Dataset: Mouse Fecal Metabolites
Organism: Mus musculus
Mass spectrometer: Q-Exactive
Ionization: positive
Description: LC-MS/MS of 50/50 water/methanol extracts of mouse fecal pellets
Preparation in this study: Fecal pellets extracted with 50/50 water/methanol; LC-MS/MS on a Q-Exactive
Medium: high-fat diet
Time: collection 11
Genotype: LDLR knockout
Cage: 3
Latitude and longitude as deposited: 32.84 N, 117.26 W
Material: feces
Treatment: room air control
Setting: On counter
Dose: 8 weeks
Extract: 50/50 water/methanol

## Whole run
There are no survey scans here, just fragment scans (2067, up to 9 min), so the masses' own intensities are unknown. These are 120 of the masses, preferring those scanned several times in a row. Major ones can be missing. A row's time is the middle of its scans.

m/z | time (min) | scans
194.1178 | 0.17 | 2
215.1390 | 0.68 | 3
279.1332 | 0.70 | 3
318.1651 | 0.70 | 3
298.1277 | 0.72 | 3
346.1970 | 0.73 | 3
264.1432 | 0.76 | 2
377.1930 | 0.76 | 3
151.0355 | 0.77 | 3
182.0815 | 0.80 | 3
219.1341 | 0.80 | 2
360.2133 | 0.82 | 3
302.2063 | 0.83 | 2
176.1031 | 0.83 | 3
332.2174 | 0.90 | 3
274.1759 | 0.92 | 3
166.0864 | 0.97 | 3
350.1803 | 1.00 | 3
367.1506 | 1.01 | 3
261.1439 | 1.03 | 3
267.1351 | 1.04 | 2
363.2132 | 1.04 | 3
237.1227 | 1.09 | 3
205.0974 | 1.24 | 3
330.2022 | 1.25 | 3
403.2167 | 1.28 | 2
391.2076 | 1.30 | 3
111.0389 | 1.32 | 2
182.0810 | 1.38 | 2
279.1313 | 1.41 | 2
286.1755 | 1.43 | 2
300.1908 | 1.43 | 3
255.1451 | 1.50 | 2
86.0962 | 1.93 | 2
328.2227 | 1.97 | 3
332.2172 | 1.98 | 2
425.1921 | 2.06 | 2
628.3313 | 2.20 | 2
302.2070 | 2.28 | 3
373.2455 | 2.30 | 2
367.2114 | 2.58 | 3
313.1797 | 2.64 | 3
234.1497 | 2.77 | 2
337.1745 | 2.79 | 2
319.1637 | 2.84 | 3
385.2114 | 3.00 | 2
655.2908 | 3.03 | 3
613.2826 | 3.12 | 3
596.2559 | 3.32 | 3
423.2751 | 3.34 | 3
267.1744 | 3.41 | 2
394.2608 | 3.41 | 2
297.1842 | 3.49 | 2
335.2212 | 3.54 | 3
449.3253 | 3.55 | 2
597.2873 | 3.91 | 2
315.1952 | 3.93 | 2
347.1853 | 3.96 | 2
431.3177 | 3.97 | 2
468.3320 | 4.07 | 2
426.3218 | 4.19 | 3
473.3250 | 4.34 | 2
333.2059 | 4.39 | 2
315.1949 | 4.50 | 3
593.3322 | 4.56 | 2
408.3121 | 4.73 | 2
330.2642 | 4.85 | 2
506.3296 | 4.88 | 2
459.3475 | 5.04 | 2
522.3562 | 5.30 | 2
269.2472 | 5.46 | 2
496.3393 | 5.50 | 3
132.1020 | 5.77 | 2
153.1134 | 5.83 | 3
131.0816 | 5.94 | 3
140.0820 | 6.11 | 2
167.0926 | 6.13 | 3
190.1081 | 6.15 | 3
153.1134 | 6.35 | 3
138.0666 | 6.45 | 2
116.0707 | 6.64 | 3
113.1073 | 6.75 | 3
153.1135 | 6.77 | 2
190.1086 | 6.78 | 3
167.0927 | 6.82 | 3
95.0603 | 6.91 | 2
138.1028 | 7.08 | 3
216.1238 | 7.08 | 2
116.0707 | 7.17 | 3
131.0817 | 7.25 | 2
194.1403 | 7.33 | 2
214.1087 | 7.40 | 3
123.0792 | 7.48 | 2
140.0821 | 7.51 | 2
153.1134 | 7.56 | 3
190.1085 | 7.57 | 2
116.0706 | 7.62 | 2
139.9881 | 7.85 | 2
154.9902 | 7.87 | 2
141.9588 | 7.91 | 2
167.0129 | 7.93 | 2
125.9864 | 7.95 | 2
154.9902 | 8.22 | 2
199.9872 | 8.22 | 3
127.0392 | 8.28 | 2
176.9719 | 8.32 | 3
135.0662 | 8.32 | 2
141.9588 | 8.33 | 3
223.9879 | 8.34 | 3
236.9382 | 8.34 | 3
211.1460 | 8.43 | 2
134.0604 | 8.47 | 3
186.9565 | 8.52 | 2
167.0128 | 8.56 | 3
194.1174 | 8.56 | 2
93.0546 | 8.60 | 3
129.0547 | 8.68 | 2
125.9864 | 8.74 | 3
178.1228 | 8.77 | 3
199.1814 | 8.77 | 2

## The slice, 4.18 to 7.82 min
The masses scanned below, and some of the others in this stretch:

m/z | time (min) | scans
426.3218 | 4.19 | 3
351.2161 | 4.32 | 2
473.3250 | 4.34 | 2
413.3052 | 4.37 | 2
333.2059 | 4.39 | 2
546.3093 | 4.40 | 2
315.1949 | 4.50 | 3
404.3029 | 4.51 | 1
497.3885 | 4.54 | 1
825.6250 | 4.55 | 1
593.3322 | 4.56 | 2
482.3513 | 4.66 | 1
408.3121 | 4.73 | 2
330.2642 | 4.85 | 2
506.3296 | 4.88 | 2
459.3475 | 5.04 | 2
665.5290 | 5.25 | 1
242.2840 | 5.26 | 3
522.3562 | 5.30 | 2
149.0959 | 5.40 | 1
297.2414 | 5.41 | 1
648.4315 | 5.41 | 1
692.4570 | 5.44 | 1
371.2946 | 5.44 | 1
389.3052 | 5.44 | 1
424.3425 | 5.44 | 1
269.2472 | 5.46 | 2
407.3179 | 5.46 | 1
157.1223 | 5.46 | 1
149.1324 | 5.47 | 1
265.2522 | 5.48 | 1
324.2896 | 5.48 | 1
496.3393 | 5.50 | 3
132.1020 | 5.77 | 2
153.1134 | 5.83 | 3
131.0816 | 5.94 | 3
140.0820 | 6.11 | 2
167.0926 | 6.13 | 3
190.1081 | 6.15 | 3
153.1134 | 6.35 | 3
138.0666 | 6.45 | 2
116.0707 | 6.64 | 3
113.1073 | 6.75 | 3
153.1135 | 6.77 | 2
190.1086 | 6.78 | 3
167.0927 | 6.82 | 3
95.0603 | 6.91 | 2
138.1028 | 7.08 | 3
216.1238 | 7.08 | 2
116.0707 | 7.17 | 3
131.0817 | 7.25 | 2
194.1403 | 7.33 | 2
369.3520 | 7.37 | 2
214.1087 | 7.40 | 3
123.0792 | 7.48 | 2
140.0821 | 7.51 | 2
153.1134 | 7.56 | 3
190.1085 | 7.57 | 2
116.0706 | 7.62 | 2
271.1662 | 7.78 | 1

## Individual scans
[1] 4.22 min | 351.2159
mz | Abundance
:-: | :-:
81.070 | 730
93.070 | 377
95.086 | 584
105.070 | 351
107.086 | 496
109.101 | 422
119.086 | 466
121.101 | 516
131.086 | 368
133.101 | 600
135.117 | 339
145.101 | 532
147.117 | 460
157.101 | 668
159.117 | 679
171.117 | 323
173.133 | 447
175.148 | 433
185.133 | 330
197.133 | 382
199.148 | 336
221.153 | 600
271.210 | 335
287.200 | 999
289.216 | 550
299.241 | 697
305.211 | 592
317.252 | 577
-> Ion C20H31O5+, likely [M+H]+ of C20H30O5; structure open.
Peak formulas, by exact mass:
  m/z 81.070 C6H9+
  m/z 93.070 C7H9+
  m/z 95.086 C7H11+
  m/z 105.070 C8H9+
  m/z 107.086 C8H11+
  m/z 109.101 C8H13+
  m/z 119.086 C9H11+
  m/z 131.086 C10H11+
  m/z 133.101 C10H13+
  m/z 135.117 C10H15+
  m/z 145.101 C11H13+
  m/z 147.117 C11H15+
  m/z 157.101 C12H13+
  m/z 159.117 C12H15+
  m/z 171.117 C13H15+
  m/z 173.133 C13H17+
  m/z 175.148 C13H19+
  m/z 185.133 C14H17+
  m/z 199.148 C15H19+
  m/z 221.153 C14H21O2+
  m/z 287.200 C19H27O2+
  m/z 289.216 C19H29O2+
  m/z 305.211 C19H29O3+

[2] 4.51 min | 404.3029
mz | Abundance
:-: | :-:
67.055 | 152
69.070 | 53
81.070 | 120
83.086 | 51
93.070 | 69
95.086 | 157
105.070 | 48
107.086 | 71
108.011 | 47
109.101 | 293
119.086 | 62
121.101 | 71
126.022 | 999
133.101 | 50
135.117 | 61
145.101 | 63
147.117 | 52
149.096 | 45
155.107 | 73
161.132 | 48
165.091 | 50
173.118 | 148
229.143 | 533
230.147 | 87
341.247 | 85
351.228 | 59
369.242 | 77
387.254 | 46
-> Best ion formula, uncertain: C21H42NO6+. This scan alone may not settle the call.
Peak formulas, by exact mass:
  m/z 67.055 C5H7+
  m/z 69.070 C5H9+
  m/z 81.070 C6H9+
  m/z 83.086 C6H11+
  m/z 93.070 C7H9+
  m/z 95.086 C7H11+
  m/z 105.070 C8H9+
  m/z 107.086 C8H11+
  m/z 109.101 C8H13+
  m/z 119.086 C9H11+
  m/z 133.101 C10H13+
  m/z 135.117 C10H15+
  m/z 145.101 C11H13+
  m/z 147.117 C11H15+
  m/z 149.096 C10H13O+
  m/z 155.107 C9H15O2+
  m/z 161.132 C12H17+
  m/z 165.091 C10H13O2+
  m/z 173.118 C9H17O3+
  m/z 229.143 C12H21O4+

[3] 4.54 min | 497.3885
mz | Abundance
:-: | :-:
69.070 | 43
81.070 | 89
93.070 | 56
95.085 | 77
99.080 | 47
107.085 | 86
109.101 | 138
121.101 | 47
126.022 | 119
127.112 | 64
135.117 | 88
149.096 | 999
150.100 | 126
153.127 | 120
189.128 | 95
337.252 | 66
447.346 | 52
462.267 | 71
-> Low-mass fragments fit 135.117 C10H15+, 109.101 C8H13+, 107.085 C8H11+, 95.085 C7H11+, 93.070 C7H9+, 81.070 C6H9+.

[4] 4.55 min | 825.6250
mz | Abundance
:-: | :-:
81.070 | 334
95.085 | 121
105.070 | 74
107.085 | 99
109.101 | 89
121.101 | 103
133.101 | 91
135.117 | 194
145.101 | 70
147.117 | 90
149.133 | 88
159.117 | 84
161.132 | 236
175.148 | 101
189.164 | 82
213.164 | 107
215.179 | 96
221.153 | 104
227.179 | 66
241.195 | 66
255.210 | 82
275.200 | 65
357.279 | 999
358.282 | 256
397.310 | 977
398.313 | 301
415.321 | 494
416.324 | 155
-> Low-mass fragments fit 161.132 C12H17+, 159.117 C12H15+, 149.133 C11H17+, 147.117 C11H15+, 145.101 C11H13+, 135.117 C10H15+, 133.101 C10H13+, 109.101 C8H13+, 107.085 C8H11+, 105.070 C8H9+, 95.085 C7H11+, 81.070 C6H9+.

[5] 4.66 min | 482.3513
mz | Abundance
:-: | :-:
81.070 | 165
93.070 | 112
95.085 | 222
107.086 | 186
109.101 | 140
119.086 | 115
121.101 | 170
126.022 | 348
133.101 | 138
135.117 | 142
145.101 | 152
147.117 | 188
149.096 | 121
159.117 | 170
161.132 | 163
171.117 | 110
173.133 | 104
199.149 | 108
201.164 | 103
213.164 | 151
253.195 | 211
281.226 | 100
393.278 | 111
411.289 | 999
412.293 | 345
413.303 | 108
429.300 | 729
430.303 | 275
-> Ion C27H48NO6+, likely [M+NH4]+ of C27H44O6; structure open. Class: Steroids and steroid derivatives.
Peak formulas, by exact mass:
  m/z 81.070 C6H9+
  m/z 93.070 C7H9+
  m/z 95.085 C7H11+
  m/z 107.086 C8H11+
  m/z 109.101 C8H13+
  m/z 119.086 C9H11+
  m/z 133.101 C10H13+
  m/z 135.117 C10H15+
  m/z 145.101 C11H13+
  m/z 147.117 C11H15+
  m/z 149.096 C10H13O+
  m/z 159.117 C12H15+
  m/z 161.132 C12H17+
  m/z 171.117 C13H15+
  m/z 173.133 C13H17+
  m/z 199.149 C15H19+
  m/z 201.164 C15H21+
  m/z 213.164 C16H21+
  m/z 253.195 C19H25+
  m/z 393.278 C27H37O2+
  m/z 411.289 C27H39O3+
  m/z 429.300 C27H41O4+

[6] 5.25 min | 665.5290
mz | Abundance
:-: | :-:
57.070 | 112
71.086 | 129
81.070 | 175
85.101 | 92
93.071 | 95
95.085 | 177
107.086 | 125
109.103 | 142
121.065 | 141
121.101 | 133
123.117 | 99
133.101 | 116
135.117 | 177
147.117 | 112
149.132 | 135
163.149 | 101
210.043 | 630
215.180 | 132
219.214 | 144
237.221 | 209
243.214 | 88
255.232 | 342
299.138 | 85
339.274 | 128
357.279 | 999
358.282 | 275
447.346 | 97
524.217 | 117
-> Low-mass fragments fit 163.149 C12H19+, 149.132 C11H17+, 147.117 C11H15+, 135.117 C10H15+, 133.101 C10H13+, 123.117 C9H15+, 107.086 C8H11+, 95.085 C7H11+, 93.071 C7H9+, 85.101 C6H13+, 81.070 C6H9+, 71.086 C5H11+, 57.070 C4H9+.

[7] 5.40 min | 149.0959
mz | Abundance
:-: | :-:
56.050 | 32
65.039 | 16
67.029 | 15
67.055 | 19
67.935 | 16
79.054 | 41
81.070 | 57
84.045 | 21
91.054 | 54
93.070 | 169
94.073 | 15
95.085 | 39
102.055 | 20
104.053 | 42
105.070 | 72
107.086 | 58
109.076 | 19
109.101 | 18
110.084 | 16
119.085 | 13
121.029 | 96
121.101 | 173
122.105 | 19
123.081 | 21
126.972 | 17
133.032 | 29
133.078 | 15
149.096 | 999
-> The ion is C10H13O+.
Peak formulas, by exact mass:
  m/z 65.039 C5H5+
  m/z 67.055 C5H7+
  m/z 79.054 C6H7+
  m/z 81.070 C6H9+
  m/z 91.054 C7H7+
  m/z 93.070 C7H9+
  m/z 95.085 C7H11+
  m/z 105.070 C8H9+
  m/z 107.086 C8H11+
  m/z 119.085 C9H11+
  m/z 123.081 C8H11O+
  m/z 149.096 C10H13O+ precursor
Structure candidates for C10H14O2 [M+H-H2O]+, most likely first:
  Perillic acid, C=C(C)C1CC=C(C(=O)O)CC1 46%
  something else 54%

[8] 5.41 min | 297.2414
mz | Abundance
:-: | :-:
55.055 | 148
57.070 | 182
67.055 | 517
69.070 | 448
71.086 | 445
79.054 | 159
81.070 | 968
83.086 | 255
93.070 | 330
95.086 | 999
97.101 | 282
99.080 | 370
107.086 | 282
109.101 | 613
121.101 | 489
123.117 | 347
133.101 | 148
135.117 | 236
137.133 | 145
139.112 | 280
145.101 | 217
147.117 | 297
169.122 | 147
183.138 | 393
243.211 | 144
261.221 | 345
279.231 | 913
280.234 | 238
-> The ion is C18H33O3+.
Peak formulas, by exact mass:
  m/z 55.055 C4H7+
  m/z 57.070 C4H9+
  m/z 67.055 C5H7+
  m/z 69.070 C5H9+
  m/z 71.086 C5H11+
  m/z 79.054 C6H7+
  m/z 81.070 C6H9+
  m/z 83.086 C6H11+
  m/z 93.070 C7H9+
  m/z 95.086 C7H11+
  m/z 97.101 C7H13+
  m/z 99.080 C6H11O+
  m/z 107.086 C8H11+
  m/z 109.101 C8H13+
  m/z 123.117 C9H15+
  m/z 133.101 C10H13+
  m/z 135.117 C10H15+
  m/z 137.133 C10H17+
  m/z 139.112 C9H15O+
  m/z 145.101 C11H13+
  m/z 147.117 C11H15+
  m/z 169.122 C10H17O2+
  m/z 183.138 C11H19O2+
  m/z 243.211 C18H27+
  m/z 261.221 C18H29O+
  m/z 279.231 C18H31O2+

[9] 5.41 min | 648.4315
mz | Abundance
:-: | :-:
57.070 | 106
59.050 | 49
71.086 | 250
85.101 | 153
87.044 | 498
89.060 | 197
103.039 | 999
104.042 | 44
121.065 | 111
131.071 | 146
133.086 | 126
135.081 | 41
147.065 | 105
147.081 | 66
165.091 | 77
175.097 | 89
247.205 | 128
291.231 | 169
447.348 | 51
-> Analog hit: Nonoxynol-9 | CCCCCCCCCc1ccc(OCCOCCOCCOCCOCCOCCOCCOCCOCCO)cc1 | [M+NH4]+ | delta +13.9793 | +O -H2. Formula C33H58O11, [M+NH4]+. Suggests CH2 oxidized to a carbonyl. The scaffold is a hypothesis.
Peak formulas, by exact mass:
  m/z 57.070 C4H9+
  m/z 71.086 C5H11+
  m/z 85.101 C6H13+
  m/z 87.044 C4H7O2+
  m/z 89.060 C4H9O2+
  m/z 103.039 C4H7O3+
  m/z 121.065 C8H9O+
  m/z 131.071 C6H11O3+
  m/z 133.086 C6H13O3+
  m/z 135.081 C9H11O+
  m/z 147.065 C6H11O4+
  m/z 147.081 C10H11O+
  m/z 165.091 C10H13O2+
  m/z 175.097 C8H15O4+
  m/z 247.205 C17H27O+
  m/z 291.231 C19H31O2+

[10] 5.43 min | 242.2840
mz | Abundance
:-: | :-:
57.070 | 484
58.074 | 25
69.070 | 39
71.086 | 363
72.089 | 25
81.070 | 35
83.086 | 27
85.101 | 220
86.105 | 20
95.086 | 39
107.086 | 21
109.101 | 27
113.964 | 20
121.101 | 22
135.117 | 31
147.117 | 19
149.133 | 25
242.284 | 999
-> The ion is C16H36N+. Class: Organonitrogen compounds.
Peak formulas, by exact mass:
  m/z 57.070 C4H9+
  m/z 69.070 C5H9+
  m/z 71.086 C5H11+
  m/z 83.086 C6H11+
  m/z 85.101 C6H13+
  m/z 242.284 C16H36N+ precursor

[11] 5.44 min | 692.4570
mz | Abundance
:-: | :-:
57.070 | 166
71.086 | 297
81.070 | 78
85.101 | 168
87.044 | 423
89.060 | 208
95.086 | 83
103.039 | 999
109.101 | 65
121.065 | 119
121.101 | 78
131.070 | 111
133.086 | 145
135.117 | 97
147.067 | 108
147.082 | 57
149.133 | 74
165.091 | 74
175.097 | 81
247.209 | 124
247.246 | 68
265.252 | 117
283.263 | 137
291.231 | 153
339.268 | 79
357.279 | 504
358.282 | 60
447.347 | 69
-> Ion C35H66NO12+, likely [M+NH4]+ of C35H62O12; structure open.
Peak formulas, by exact mass:
  m/z 57.070 C4H9+
  m/z 71.086 C5H11+
  m/z 81.070 C6H9+
  m/z 85.101 C6H13+
  m/z 87.044 C4H7O2+
  m/z 89.060 C4H9O2+
  m/z 95.086 C7H11+
  m/z 103.039 C4H7O3+
  m/z 109.101 C8H13+
  m/z 121.065 C8H9O+
  m/z 131.070 C6H11O3+
  m/z 133.086 C6H13O3+
  m/z 135.117 C10H15+
  m/z 149.133 C11H17+
  m/z 165.091 C10H13O2+
  m/z 175.097 C8H15O4+
  m/z 265.252 C18H33O+
  m/z 283.263 C18H35O2+
  m/z 291.231 C19H31O2+
  m/z 339.268 C24H35O+
  m/z 357.279 C24H37O2+
Structure candidates for C35H62O12 [M+NH4]+, most likely first:
  CCCCCCCCCc1ccc(OCCOCCOCCOCCOCCOCCOCCOCCOCCOCC(=O)O)cc1 48%
  CCC(C)CCC(CC)c1ccc(OCCOCCOCCOCCOCCOCCOCCOCCOCCOCC(=O)O)cc1 7%
  something else 45%

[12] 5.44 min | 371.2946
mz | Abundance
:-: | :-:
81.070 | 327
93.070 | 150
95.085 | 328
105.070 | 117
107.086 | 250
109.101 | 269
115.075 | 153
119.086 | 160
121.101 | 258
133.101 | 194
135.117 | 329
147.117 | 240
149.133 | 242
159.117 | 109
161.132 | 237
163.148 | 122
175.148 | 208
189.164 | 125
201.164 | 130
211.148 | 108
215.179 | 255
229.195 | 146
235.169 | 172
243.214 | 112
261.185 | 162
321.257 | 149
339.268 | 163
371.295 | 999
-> The ion is C25H39O2+. Class: Steroids and steroid derivatives.
Peak formulas, by exact mass:
  m/z 81.070 C6H9+
  m/z 93.070 C7H9+
  m/z 95.085 C7H11+
  m/z 105.070 C8H9+
  m/z 107.086 C8H11+
  m/z 109.101 C8H13+
  m/z 115.075 C6H11O2+
  m/z 119.086 C9H11+
  m/z 133.101 C10H13+
  m/z 135.117 C10H15+
  m/z 147.117 C11H15+
  m/z 149.133 C11H17+
  m/z 159.117 C12H15+
  m/z 161.132 C12H17+
  m/z 163.148 C12H19+
  m/z 175.148 C13H19+
  m/z 189.164 C14H21+
  m/z 201.164 C15H21+
  m/z 211.148 C16H19+
  m/z 215.179 C16H23+
  m/z 229.195 C17H25+
  m/z 235.169 C15H23O2+
  m/z 261.185 C17H25O2+
  m/z 321.257 C24H33+
  m/z 339.268 C24H35O+
  m/z 371.295 C25H39O2+ precursor

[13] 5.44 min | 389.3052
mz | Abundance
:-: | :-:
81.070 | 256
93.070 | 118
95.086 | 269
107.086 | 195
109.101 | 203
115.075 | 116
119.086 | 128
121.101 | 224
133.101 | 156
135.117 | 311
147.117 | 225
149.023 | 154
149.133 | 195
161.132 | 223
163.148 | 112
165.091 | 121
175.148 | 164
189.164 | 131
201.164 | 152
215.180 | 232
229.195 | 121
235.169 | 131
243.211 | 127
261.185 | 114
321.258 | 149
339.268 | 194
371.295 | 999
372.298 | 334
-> The ion is C25H41O3+. Class: Steroids and steroid derivatives.
Peak formulas, by exact mass:
  m/z 81.070 C6H9+
  m/z 93.070 C7H9+
  m/z 95.086 C7H11+
  m/z 107.086 C8H11+
  m/z 109.101 C8H13+
  m/z 115.075 C6H11O2+
  m/z 119.086 C9H11+
  m/z 133.101 C10H13+
  m/z 135.117 C10H15+
  m/z 147.117 C11H15+
  m/z 149.023 C8H5O3+
  m/z 149.133 C11H17+
  m/z 161.132 C12H17+
  m/z 163.148 C12H19+
  m/z 165.091 C10H13O2+
  m/z 175.148 C13H19+
  m/z 189.164 C14H21+
  m/z 201.164 C15H21+
  m/z 215.180 C16H23+
  m/z 229.195 C17H25+
  m/z 235.169 C15H23O2+
  m/z 243.211 C18H27+
  m/z 261.185 C17H25O2+
  m/z 321.258 C24H33+
  m/z 339.268 C24H35O+
  m/z 371.295 C25H39O2+
Structure candidates for C25H42O4 [M+H-H2O]+, most likely first:
  Methyl Deoxycholate, COC(=O)CCC(C)C1CCC2C3CCC4CC(O)CCC4(C)C3CC(O)C12C 23%
  COC1CCC2(C)C(CCC3C2CC(O)C2(C)C(C(C)CCC(=O)O)CCC32)C1 3%
  something else 74%

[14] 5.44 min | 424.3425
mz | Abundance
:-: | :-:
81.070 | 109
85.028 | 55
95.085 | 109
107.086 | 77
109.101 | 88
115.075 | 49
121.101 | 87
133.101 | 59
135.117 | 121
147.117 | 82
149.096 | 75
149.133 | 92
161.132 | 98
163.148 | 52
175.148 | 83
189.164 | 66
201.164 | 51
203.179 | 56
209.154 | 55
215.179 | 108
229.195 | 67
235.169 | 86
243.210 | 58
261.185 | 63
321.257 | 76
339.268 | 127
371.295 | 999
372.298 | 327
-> [M+NH4]+ of C25H42O4; probably Methyl Deoxycholate, COC(=O)CCC(C)C1CCC2C3CCC4CC(O)CCC4(C)C3CC(O)C12C or a near isomer. Class: Steroids and steroid derivatives.
Peak formulas, by exact mass:
  m/z 81.070 C6H9+
  m/z 85.028 C4H5O2+
  m/z 95.085 C7H11+
  m/z 107.086 C8H11+
  m/z 109.101 C8H13+
  m/z 115.075 C6H11O2+
  m/z 133.101 C10H13+
  m/z 135.117 C10H15+
  m/z 147.117 C11H15+
  m/z 149.096 C10H13O+
  m/z 149.133 C11H17+
  m/z 161.132 C12H17+
  m/z 163.148 C12H19+
  m/z 175.148 C13H19+
  m/z 189.164 C14H21+
  m/z 201.164 C15H21+
  m/z 203.179 C15H23+
  m/z 209.154 C13H21O2+
  m/z 215.179 C16H23+
  m/z 229.195 C17H25+
  m/z 235.169 C15H23O2+
  m/z 321.257 C24H33+
  m/z 339.268 C24H35O+
  m/z 371.295 C25H39O2+
Structure candidates for C25H42O4 [M+NH4]+, most likely first:
  Methyl Deoxycholate, COC(=O)CCC(C)C1CCC2C3CCC4CC(O)CCC4(C)C3CC(O)C12C 39%
  COC(=O)CCC(C)C1CCC2C3C(O)CC4CC(O)CCC4(C)C3CCC12C 8%
  COC(=O)CCC(C)C1CCC2C3CC(O)C4CC(O)CCC4(C)C3CCC12C 4%
  COC(=O)CCC(C)C1CCC2C3CCC4CC(O)CCC4(C)C3C(O)CC12C 3%
  something else 46%

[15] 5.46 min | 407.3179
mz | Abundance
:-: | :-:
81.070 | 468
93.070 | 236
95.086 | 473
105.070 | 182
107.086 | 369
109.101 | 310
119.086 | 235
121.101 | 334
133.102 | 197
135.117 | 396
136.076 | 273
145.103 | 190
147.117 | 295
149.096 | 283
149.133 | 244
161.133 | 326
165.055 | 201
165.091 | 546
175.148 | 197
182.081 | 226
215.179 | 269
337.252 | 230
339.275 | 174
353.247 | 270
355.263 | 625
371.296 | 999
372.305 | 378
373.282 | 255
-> Appears at about the same time as scan 14, and together they fit one molecule, C25H42O4, as [M+NH4]+ there and [M+H]+ here. [M+H]+ of C25H42O4. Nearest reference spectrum Methyl Deoxycholate, COC(=O)CCC(C)C1CCC2C3CCC4CC(O)CCC4(C)C3CC(O)C12C; the fit is partial, so an isomer is as likely. (Lipids and lipid-like molecules > Steroids and steroid derivatives).
Peak formulas, by exact mass:
  m/z 81.070 C6H9+
  m/z 93.070 C7H9+
  m/z 95.086 C7H11+
  m/z 105.070 C8H9+
  m/z 107.086 C8H11+
  m/z 109.101 C8H13+
  m/z 119.086 C9H11+
  m/z 133.102 C10H13+
  m/z 135.117 C10H15+
  m/z 147.117 C11H15+
  m/z 149.096 C10H13O+
  m/z 149.133 C11H17+
  m/z 161.133 C12H17+
  m/z 175.148 C13H19+
  m/z 215.179 C16H23+
  m/z 371.296 C25H39O2+

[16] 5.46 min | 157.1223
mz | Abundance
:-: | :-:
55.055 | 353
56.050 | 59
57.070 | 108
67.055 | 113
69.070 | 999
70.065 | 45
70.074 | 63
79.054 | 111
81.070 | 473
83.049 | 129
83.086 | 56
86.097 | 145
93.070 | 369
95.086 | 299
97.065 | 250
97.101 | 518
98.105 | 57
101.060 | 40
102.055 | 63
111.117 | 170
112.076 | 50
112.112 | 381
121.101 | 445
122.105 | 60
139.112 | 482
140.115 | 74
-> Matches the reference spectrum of 4S-Hydroxy-2E-nonenal. Formula C9H16O2, ion [M+H]+, structure CCCCCC(O)C=CC=O. Belongs to Lipids and lipid-like molecules / Fatty Acyls.
Peak formulas, by exact mass:
  m/z 55.055 C4H7+
  m/z 57.070 C4H9+ (*CCCC)
  m/z 67.055 C5H7+
  m/z 69.070 C5H9+
  m/z 79.054 C6H7+
  m/z 81.070 C6H9+
  m/z 83.049 C5H7O+
  m/z 83.086 C6H11+
  m/z 93.070 C7H9+
  m/z 95.086 C7H11+
  m/z 97.065 C6H9O+
  m/z 97.101 C7H13+
  m/z 101.060 C5H9O2+ (*CC(O)C=CC=O)
  m/z 111.117 C8H15+
  m/z 139.112 C9H15O+

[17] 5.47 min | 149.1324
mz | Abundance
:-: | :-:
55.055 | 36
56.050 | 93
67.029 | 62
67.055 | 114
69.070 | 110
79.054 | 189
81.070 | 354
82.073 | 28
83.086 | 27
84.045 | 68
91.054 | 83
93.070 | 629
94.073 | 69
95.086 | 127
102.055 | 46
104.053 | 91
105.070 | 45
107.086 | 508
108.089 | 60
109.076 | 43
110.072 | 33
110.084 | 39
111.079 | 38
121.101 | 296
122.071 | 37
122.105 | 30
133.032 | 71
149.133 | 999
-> The ion is C11H17+.
Peak formulas, by exact mass:
  m/z 55.055 C4H7+
  m/z 67.055 C5H7+
  m/z 69.070 C5H9+
  m/z 79.054 C6H7+
  m/z 81.070 C6H9+
  m/z 83.086 C6H11+
  m/z 91.054 C7H7+
  m/z 93.070 C7H9+
  m/z 95.086 C7H11+
  m/z 105.070 C8H9+
  m/z 107.086 C8H11+
  m/z 149.133 C11H17+ precursor

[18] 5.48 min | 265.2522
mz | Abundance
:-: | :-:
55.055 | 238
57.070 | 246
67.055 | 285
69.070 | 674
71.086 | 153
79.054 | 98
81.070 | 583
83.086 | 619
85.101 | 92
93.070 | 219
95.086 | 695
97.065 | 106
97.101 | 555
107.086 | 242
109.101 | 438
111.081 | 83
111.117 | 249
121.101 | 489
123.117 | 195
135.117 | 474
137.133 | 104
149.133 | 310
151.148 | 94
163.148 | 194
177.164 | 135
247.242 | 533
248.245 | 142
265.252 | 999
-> The ion is C18H33O+. Class: Fatty Acyls.
Peak formulas, by exact mass:
  m/z 55.055 C4H7+
  m/z 57.070 C4H9+
  m/z 67.055 C5H7+
  m/z 69.070 C5H9+
  m/z 71.086 C5H11+
  m/z 79.054 C6H7+
  m/z 81.070 C6H9+
  m/z 83.086 C6H11+
  m/z 85.101 C6H13+
  m/z 93.070 C7H9+
  m/z 95.086 C7H11+
  m/z 97.065 C6H9O+
  m/z 97.101 C7H13+
  m/z 107.086 C8H11+
  m/z 109.101 C8H13+
  m/z 111.081 C7H11O+
  m/z 111.117 C8H15+
  m/z 123.117 C9H15+
  m/z 135.117 C10H15+
  m/z 137.133 C10H17+
  m/z 149.133 C11H17+
  m/z 151.148 C11H19+
  m/z 163.148 C12H19+
  m/z 177.164 C13H21+
  m/z 247.242 C18H31+
  m/z 265.252 C18H33O+ precursor

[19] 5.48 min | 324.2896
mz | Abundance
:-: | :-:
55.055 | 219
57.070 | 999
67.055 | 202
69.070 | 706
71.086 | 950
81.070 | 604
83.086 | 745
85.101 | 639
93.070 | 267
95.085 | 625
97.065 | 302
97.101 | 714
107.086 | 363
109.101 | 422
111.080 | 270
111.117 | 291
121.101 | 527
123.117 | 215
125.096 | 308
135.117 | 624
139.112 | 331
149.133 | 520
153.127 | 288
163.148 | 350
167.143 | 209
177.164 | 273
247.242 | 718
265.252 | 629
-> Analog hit: FA 18:1 amide | [M+H]+ | delta +42.0106 | +C2H2O. Likely C20H37NO2, observed as [M+H]+. Most simply an acetyl group added, position undetermined. The formula is firmer than the structure.
Peak formulas, by exact mass:
  m/z 55.055 C4H7+
  m/z 57.070 C4H9+
  m/z 67.055 C5H7+
  m/z 69.070 C5H9+
  m/z 71.086 C5H11+
  m/z 81.070 C6H9+
  m/z 83.086 C6H11+
  m/z 85.101 C6H13+
  m/z 93.070 C7H9+
  m/z 95.085 C7H11+
  m/z 97.065 C6H9O+
  m/z 97.101 C7H13+
  m/z 107.086 C8H11+
  m/z 109.101 C8H13+
  m/z 111.080 C7H11O+
  m/z 111.117 C8H15+
  m/z 123.117 C9H15+
  m/z 125.096 C8H13O+
  m/z 135.117 C10H15+
  m/z 139.112 C9H15O+
  m/z 149.133 C11H17+
  m/z 153.127 C10H17O+
  m/z 163.148 C12H19+
  m/z 167.143 C11H19O+
  m/z 177.164 C13H21+
  m/z 247.242 C18H31+
  m/z 265.252 C18H33O+

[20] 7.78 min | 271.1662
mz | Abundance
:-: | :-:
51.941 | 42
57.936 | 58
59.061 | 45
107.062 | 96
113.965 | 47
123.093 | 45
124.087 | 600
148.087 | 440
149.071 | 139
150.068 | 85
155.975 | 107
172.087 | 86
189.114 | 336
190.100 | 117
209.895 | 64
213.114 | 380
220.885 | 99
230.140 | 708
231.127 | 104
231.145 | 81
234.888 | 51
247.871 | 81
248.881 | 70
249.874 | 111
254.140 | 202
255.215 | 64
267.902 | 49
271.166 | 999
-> The ion is C14H19N6+. This ion alone may not settle the call.
Peak formulas, by exact mass:
  m/z 59.061 C2H7N2+
  m/z 124.087 C6H10N3+
  m/z 148.087 C8H10N3+
  m/z 172.087 C10H10N3+
  m/z 189.114 C10H13N4+
  m/z 213.114 C12H13N4+
  m/z 230.140 C12H16N5+
  m/z 254.140 C14H16N5+
  m/z 271.166 C14H19N6+ precursor

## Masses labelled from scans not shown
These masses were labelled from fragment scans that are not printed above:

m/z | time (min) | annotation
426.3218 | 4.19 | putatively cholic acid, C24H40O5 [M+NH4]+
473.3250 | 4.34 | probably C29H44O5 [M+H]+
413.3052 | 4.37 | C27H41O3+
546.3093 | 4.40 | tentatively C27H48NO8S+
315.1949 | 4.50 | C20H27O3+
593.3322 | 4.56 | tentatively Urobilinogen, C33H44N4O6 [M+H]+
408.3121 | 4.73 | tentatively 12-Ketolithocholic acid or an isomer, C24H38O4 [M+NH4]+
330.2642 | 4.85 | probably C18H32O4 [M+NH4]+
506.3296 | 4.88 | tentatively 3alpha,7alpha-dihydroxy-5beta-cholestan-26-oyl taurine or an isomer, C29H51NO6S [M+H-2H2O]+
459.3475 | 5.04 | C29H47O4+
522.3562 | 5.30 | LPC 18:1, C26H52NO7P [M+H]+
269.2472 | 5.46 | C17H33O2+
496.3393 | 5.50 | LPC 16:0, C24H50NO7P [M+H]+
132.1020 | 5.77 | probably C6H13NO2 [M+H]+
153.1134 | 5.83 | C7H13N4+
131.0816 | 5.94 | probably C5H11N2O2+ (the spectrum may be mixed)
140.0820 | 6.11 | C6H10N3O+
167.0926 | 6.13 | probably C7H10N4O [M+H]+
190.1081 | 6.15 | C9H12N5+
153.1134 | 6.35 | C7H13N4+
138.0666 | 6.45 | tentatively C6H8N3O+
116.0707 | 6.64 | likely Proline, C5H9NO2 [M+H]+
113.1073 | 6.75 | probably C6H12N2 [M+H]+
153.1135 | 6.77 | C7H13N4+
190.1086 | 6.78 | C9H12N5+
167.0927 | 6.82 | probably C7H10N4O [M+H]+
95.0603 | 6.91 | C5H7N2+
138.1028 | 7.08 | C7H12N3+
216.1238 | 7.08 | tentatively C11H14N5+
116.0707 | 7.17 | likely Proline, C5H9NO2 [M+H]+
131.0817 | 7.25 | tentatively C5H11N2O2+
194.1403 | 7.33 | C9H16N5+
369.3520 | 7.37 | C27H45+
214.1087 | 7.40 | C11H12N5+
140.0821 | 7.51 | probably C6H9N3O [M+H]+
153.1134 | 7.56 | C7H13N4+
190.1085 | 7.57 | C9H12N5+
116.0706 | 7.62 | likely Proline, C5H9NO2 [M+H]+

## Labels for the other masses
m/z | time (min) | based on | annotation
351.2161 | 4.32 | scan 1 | probably C20H30O5 [M+H]+
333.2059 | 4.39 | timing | probably [M+H-H2O]+ of the molecule that gives 351.2161 (C20H30O5)
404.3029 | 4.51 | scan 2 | tentatively C21H42NO6+
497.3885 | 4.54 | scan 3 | unknown
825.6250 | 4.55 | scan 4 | unknown
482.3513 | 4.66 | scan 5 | probably C27H44O6 [M+NH4]+
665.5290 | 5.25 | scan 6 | unknown
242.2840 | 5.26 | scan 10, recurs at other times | C16H36N+ (perhaps background, or a peak's tail)
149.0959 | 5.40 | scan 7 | C10H13O+
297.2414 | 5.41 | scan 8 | C18H33O3+
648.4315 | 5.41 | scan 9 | probably C33H58O11 [M+NH4]+
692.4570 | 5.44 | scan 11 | probably C35H62O12 [M+NH4]+
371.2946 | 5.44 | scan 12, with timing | probably [M+H-2H2O]+ of the molecule that gives 424.3425 (likely Methyl Deoxycholate or an isomer)
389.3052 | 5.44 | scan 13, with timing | probably [M+H-H2O]+ of the molecule that gives 424.3425 (likely Methyl Deoxycholate or an isomer)
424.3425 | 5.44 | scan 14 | likely Methyl Deoxycholate or an isomer, C25H42O4 [M+NH4]+
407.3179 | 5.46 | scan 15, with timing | probably [M+H]+ of the molecule that gives 424.3425 (likely Methyl Deoxycholate or an isomer)
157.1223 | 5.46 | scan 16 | putatively 4S-Hydroxy-2E-nonenal, C9H16O2 [M+H]+
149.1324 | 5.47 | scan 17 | C11H17+
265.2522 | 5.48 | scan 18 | C18H33O+
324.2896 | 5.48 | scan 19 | probably C20H37NO2 [M+H]+
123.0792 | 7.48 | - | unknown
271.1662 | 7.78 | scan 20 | probably C14H19N6+

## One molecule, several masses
- At 4.32 min, 2 masses probably come from one molecule, C20H30O5: 351.2161 [M+H]+ and 333.2059 [M+H-H2O]+.
- At 5.44 min, 4 masses probably come from one molecule, likely Methyl Deoxycholate or an isomer (C25H42O4): 424.3425 [M+NH4]+, 407.3179 [M+H]+, 389.3052 [M+H-H2O]+ and 371.2946 [M+H-2H2O]+.